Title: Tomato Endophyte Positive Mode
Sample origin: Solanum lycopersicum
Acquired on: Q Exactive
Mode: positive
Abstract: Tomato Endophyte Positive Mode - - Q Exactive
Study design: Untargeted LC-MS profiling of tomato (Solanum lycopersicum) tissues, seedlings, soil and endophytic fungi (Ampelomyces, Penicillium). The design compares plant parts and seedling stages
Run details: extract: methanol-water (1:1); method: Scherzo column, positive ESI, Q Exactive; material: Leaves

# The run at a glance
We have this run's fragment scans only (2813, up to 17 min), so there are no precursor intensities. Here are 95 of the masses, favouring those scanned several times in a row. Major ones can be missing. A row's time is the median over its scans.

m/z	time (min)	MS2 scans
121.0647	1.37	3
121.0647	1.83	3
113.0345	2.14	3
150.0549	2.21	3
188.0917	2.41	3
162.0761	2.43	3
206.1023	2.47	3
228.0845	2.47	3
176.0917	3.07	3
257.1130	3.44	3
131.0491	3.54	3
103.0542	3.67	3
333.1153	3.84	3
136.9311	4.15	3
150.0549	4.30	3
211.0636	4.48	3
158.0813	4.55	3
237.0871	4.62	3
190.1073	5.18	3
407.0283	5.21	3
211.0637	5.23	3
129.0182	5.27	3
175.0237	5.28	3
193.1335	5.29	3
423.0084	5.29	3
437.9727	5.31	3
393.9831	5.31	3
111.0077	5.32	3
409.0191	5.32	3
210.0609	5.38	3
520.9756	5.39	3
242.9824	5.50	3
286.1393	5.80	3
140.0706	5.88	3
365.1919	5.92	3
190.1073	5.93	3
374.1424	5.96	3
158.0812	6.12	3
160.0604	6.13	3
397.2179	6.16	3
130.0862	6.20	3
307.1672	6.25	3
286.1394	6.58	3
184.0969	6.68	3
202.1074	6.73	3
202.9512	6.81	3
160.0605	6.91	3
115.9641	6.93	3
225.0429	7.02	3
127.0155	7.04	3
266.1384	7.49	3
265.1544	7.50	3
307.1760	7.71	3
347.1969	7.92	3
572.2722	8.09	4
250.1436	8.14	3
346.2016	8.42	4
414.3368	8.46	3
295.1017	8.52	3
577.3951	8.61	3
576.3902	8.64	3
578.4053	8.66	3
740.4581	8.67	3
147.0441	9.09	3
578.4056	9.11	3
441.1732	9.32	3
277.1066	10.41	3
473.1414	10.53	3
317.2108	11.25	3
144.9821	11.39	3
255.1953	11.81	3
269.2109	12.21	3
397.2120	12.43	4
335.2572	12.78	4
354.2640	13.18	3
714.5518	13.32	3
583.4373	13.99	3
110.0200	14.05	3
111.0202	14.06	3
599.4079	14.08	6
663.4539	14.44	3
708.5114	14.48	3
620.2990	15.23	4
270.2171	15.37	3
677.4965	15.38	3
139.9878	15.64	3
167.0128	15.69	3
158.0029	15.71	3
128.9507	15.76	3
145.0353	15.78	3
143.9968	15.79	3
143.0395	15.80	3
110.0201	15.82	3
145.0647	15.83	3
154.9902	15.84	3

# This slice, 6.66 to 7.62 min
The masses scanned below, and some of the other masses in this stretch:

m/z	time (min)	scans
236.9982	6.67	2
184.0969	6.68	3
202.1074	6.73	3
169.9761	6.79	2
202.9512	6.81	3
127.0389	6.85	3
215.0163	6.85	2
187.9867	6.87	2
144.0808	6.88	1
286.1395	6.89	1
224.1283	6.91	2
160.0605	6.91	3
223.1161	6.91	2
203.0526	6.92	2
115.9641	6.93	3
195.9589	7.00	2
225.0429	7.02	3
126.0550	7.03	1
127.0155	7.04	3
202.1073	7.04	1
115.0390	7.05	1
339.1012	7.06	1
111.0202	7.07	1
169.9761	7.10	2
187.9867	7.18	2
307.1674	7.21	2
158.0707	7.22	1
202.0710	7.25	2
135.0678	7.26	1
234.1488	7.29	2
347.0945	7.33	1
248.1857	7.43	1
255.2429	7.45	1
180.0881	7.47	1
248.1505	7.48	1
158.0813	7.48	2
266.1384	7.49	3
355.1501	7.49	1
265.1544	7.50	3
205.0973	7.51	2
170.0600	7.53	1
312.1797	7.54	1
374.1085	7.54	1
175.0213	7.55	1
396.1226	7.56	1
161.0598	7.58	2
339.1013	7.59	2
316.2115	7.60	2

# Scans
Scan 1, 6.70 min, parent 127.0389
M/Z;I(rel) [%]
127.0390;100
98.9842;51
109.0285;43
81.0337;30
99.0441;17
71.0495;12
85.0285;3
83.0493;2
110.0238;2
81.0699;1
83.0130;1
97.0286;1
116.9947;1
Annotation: Ion formula C6H7O3+; adduct and structure open.
Peaks:
m/z 71.0495 C4H7O+
m/z 81.0337 C5H5O+
m/z 85.0285 C4H5O2+
m/z 99.0441 C5H7O2+
m/z 109.0285 C6H5O2+
m/z 127.0390 precursor

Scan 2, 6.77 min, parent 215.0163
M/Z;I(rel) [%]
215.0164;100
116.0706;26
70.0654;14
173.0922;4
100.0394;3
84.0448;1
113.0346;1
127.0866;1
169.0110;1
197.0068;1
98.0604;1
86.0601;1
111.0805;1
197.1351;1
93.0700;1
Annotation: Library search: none. Formula: undetermined.

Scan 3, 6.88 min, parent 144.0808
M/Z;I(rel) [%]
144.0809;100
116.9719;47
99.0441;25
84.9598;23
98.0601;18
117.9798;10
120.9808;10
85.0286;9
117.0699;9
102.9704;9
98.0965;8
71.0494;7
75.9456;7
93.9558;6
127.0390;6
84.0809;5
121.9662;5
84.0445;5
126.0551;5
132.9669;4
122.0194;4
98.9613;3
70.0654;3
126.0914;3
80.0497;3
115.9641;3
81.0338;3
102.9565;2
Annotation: Tentative composition C10H10N+. Much of the strong signal is not assigned to this ion.

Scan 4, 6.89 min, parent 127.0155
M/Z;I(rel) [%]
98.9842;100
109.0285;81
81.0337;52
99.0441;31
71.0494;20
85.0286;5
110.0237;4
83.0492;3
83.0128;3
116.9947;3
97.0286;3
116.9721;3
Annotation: [M+H]+ of C2H7O4P, probably Ethyl dihydrogen phosphate, CCOP(=O)(O)O.

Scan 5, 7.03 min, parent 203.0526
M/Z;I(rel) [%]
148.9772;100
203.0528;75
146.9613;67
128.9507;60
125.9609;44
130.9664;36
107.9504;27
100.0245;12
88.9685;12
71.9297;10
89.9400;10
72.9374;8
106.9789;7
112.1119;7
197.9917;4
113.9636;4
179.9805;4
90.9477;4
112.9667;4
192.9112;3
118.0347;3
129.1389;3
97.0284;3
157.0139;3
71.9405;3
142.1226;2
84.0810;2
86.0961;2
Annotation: Tentative composition C6H12NaO6+. This spectrum alone may not be enough to confirm it. Much of the strong signal is not assigned to this ion.

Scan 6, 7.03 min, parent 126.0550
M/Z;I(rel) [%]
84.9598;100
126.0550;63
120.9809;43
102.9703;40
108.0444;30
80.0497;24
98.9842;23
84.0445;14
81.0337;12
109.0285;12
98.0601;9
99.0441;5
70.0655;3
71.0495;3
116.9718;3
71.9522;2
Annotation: C6H8NO2+; most likely C6H7NO2 as [M+H]+. No structure assigned. Much of the strong signal is not assigned to this ion.

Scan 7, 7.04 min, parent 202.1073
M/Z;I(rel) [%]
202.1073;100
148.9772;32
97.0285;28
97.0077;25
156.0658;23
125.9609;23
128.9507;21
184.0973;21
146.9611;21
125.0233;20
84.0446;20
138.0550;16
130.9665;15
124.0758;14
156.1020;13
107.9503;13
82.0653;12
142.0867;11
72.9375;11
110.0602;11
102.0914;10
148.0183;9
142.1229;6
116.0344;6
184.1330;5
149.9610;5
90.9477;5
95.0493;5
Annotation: Tentative composition C9H16NO4+.
Peaks:
m/z 82.0653 C5H8N+
m/z 84.0446 C4H6NO+
m/z 95.0493 C6H7O+
m/z 97.0285 C5H5O2+
m/z 102.0914 C5H12NO+
m/z 110.0602 C6H8NO+
m/z 116.0344 C4H6NO3+
m/z 124.0758 C7H10NO+
m/z 125.0233 C6H5O3+
m/z 138.0550 C7H8NO2+
m/z 142.0867 C7H12NO2+
m/z 156.0658 C7H10NO3+
m/z 156.1020 C8H14NO2+
m/z 184.0973 C9H14NO3+
m/z 202.1073 precursor
Structure candidates, most likely first:
0.09 pantothenic acid, CC(C)(CO)C(O)C(=O)NCCC(=O)O as [M+H-H2O]+
0.04 [(2R,3R)-2,3-dicarboxycyclopropyl]methyl-trimethylazanium, C[N+](C)(C)CC1C(C(=O)[O-])C1C(=O)O as [M+H]+
0.87 not listed

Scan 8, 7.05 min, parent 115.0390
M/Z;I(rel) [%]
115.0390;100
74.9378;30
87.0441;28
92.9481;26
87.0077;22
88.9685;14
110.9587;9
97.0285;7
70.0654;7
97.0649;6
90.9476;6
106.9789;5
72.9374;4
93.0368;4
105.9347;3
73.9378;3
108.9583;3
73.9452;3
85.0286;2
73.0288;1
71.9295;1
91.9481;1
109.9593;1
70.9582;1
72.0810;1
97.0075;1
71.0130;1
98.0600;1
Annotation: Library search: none. Formula: undetermined. Losses from the precursor: H2O to 97.0285, CO to 87.0441, C2H4 to 87.0077. By mass alone: 97.0285 C5H5O2+, 87.0441 C4H7O2+, 87.0077 C3H3O3+.

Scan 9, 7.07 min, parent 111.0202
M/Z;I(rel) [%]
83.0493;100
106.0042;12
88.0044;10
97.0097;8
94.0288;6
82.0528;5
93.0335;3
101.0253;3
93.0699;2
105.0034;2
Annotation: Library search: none. Formula: undetermined.

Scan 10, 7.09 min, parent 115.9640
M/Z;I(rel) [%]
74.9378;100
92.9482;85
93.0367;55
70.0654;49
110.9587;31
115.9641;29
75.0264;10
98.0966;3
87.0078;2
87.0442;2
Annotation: Likely inorganic or metal-containing ion.

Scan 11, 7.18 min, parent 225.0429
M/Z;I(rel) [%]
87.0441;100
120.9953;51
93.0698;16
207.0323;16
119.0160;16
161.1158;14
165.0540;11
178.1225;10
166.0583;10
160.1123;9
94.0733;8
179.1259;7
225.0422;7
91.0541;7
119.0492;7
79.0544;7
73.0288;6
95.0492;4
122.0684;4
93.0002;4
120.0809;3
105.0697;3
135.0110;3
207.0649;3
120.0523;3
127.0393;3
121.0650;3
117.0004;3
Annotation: C7H13O6S+; most likely C7H12O6S as [M+H]+. No structure assigned.
Peaks:
m/z 73.0288 C3H5O2+
m/z 79.0544 C6H7+
m/z 87.0441 C4H7O2+
m/z 91.0541 C7H7+
m/z 93.0698 C7H9+
m/z 95.0492 C6H7O+
m/z 119.0160 C4H7O2S+
m/z 120.9953 C3H5O3S+
m/z 207.0323 C7H11O5S+
m/z 225.0422 precursor
Structure candidates for C7H12O6S [M+H]+, most likely first:
0.15 O=C(O)CCCS(=O)CC(O)C(=O)O (in silico)
0.85 not listed

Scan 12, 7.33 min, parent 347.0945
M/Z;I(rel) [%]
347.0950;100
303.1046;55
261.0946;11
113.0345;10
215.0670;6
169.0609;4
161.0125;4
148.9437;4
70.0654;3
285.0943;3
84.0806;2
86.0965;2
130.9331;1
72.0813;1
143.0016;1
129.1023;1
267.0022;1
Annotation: C12H20NaO10+; most likely C12H20O10 as [M+Na]+. No structure assigned.
Peaks:
m/z 261.0946 C9H18NaO7+
m/z 285.0943 C11H18NaO7+
m/z 303.1046 C11H20NaO8+
m/z 347.0950 precursor

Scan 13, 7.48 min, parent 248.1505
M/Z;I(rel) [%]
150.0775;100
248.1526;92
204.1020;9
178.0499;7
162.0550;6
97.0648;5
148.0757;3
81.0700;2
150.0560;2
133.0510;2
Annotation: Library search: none. Formula candidates: C12H18N5O+, score 0.43. By mass alone: 150.0775 C6H8N5+.

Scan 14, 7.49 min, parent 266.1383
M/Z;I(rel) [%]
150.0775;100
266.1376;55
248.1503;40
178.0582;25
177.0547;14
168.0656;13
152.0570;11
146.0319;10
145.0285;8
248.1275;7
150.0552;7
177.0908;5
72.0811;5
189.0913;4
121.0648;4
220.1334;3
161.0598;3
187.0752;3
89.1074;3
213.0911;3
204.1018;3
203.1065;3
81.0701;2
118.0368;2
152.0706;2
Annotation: Ion formula C14H20NO4+; adduct and structure open. This scan alone may not settle the call.

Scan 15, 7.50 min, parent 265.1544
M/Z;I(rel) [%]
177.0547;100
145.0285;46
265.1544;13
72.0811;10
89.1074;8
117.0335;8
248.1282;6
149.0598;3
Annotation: Level 2: Feruloylputrescine | C14H20N2O3 | [M+H]+ | COc1cc(C=CC(=O)NCCCCN)ccc1O. Class: Phenylpropanoids and polyketides > Cinnamic acids and derivatives.
Peaks:
m/z 72.0811 C4H10N+
m/z 89.1074 C4H13N2+
m/z 117.0335 C8H5O+
m/z 145.0285 C9H5O2+
m/z 149.0598 C9H9O2+
m/z 177.0547 C10H9O3+ feruloyl acylium
m/z 248.1282 C14H18NO3+
m/z 265.1544 precursor

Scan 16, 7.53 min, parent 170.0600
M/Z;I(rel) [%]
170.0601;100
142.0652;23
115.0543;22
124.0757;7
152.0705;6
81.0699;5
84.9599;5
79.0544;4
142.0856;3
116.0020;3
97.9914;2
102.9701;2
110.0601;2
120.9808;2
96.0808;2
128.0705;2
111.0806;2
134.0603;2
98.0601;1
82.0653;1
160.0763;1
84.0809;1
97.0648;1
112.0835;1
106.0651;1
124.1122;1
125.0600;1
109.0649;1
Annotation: Ion formula C11H8NO+; adduct and structure open.
Peaks:
m/z 115.0543 C9H7+
m/z 142.0652 C10H8N+
m/z 170.0601 precursor

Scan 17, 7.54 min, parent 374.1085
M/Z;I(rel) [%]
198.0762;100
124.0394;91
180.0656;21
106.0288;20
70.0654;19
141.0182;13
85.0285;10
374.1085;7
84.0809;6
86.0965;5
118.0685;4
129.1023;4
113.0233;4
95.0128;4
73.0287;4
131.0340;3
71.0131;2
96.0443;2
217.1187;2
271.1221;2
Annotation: Ion formula C15H20NO10+; adduct and structure open. Likely class: Organooxygen compounds.
Peaks:
m/z 70.0654 C4H8N+
m/z 84.0809 C5H10N+
m/z 85.0285 C4H5O2+
m/z 86.0965 C5H12N+
m/z 106.0288 C6H4NO+
m/z 113.0233 C5H5O3+
m/z 124.0394 C6H6NO2+
m/z 141.0182 C6H5O4+
m/z 180.0656 C9H10NO3+
m/z 198.0762 C9H12NO4+
m/z 374.1085 precursor

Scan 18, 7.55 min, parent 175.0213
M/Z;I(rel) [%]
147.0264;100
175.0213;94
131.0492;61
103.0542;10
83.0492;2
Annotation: Ion formula C10H7OS+; adduct and structure open.
Peaks:
m/z 103.0542 C8H7+
m/z 131.0492 C9H7O+
m/z 147.0264 C9H7S+
m/z 175.0213 precursor

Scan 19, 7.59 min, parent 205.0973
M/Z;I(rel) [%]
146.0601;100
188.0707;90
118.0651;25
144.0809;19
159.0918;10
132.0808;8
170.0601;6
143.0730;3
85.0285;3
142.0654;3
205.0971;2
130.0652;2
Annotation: Level 2: Tryptophan | C11H12N2O2 | [M+H]+ | c1cccc2c(CC(N)C(=O)O)c[nH]c12 Ambiguous: O=C(O)CNCc1c[nH]c2ccccc12 fits too. Belongs to Indoles and derivatives.
Peaks:
m/z 118.0651 C8H8N+
m/z 130.0652 C9H8N+
m/z 132.0808 C9H10N+
m/z 142.0654 C10H8N+
m/z 144.0809 C10H10N+
m/z 146.0601 C9H8NO+
m/z 159.0918 C10H11N2+
m/z 170.0601 C11H8NO+
m/z 188.0707 C11H10NO2+
m/z 205.0971 precursor

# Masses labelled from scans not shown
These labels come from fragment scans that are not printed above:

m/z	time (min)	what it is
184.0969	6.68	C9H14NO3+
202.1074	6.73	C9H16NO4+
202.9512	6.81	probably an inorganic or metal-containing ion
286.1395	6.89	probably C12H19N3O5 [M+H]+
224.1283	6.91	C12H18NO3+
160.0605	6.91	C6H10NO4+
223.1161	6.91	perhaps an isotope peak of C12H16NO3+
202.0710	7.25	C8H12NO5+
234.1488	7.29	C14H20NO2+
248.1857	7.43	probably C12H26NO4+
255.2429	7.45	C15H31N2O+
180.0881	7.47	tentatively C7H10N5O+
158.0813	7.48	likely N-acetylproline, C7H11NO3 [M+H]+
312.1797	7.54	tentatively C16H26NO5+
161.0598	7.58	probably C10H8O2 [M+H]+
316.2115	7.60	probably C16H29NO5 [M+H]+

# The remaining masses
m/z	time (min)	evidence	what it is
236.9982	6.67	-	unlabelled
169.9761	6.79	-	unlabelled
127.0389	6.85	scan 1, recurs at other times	C6H7O3+ (perhaps background, or a peak's tail)
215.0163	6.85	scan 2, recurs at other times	unlabelled (perhaps background, or a peak's tail)
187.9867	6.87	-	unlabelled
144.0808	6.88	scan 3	tentatively C10H10N+ (the spectrum may be mixed)
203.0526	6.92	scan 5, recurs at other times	tentatively C6H12NaO6+ (the spectrum may be mixed) (perhaps background, or a peak's tail)
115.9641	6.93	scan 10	probably an inorganic or metal-containing ion
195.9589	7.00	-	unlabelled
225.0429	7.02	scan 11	probably C7H12O6S [M+H]+
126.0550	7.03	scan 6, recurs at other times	probably C6H7NO2 [M+H]+ (the spectrum may be mixed) (perhaps background, or a peak's tail)
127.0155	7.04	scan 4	likely Ethyl dihydrogen phosphate, C2H7O4P [M+H]+
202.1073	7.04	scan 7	tentatively C9H16NO4+
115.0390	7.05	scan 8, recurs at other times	unlabelled (perhaps background, or a peak's tail)
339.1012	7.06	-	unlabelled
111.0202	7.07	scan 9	unlabelled
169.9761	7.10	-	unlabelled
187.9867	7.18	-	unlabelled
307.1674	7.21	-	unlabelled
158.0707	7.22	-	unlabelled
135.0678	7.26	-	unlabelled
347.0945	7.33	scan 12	probably C12H20O10 [M+Na]+
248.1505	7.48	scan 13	unlabelled
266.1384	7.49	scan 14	probably C14H20NO4+
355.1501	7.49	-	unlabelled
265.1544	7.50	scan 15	putatively Feruloylputrescine, C14H20N2O3 [M+H]+
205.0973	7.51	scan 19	putatively Tryptophan or an isomer, C11H12N2O2 [M+H]+
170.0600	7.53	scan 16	C11H8NO+
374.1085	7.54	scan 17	C15H20NO10+
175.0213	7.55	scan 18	C10H7OS+
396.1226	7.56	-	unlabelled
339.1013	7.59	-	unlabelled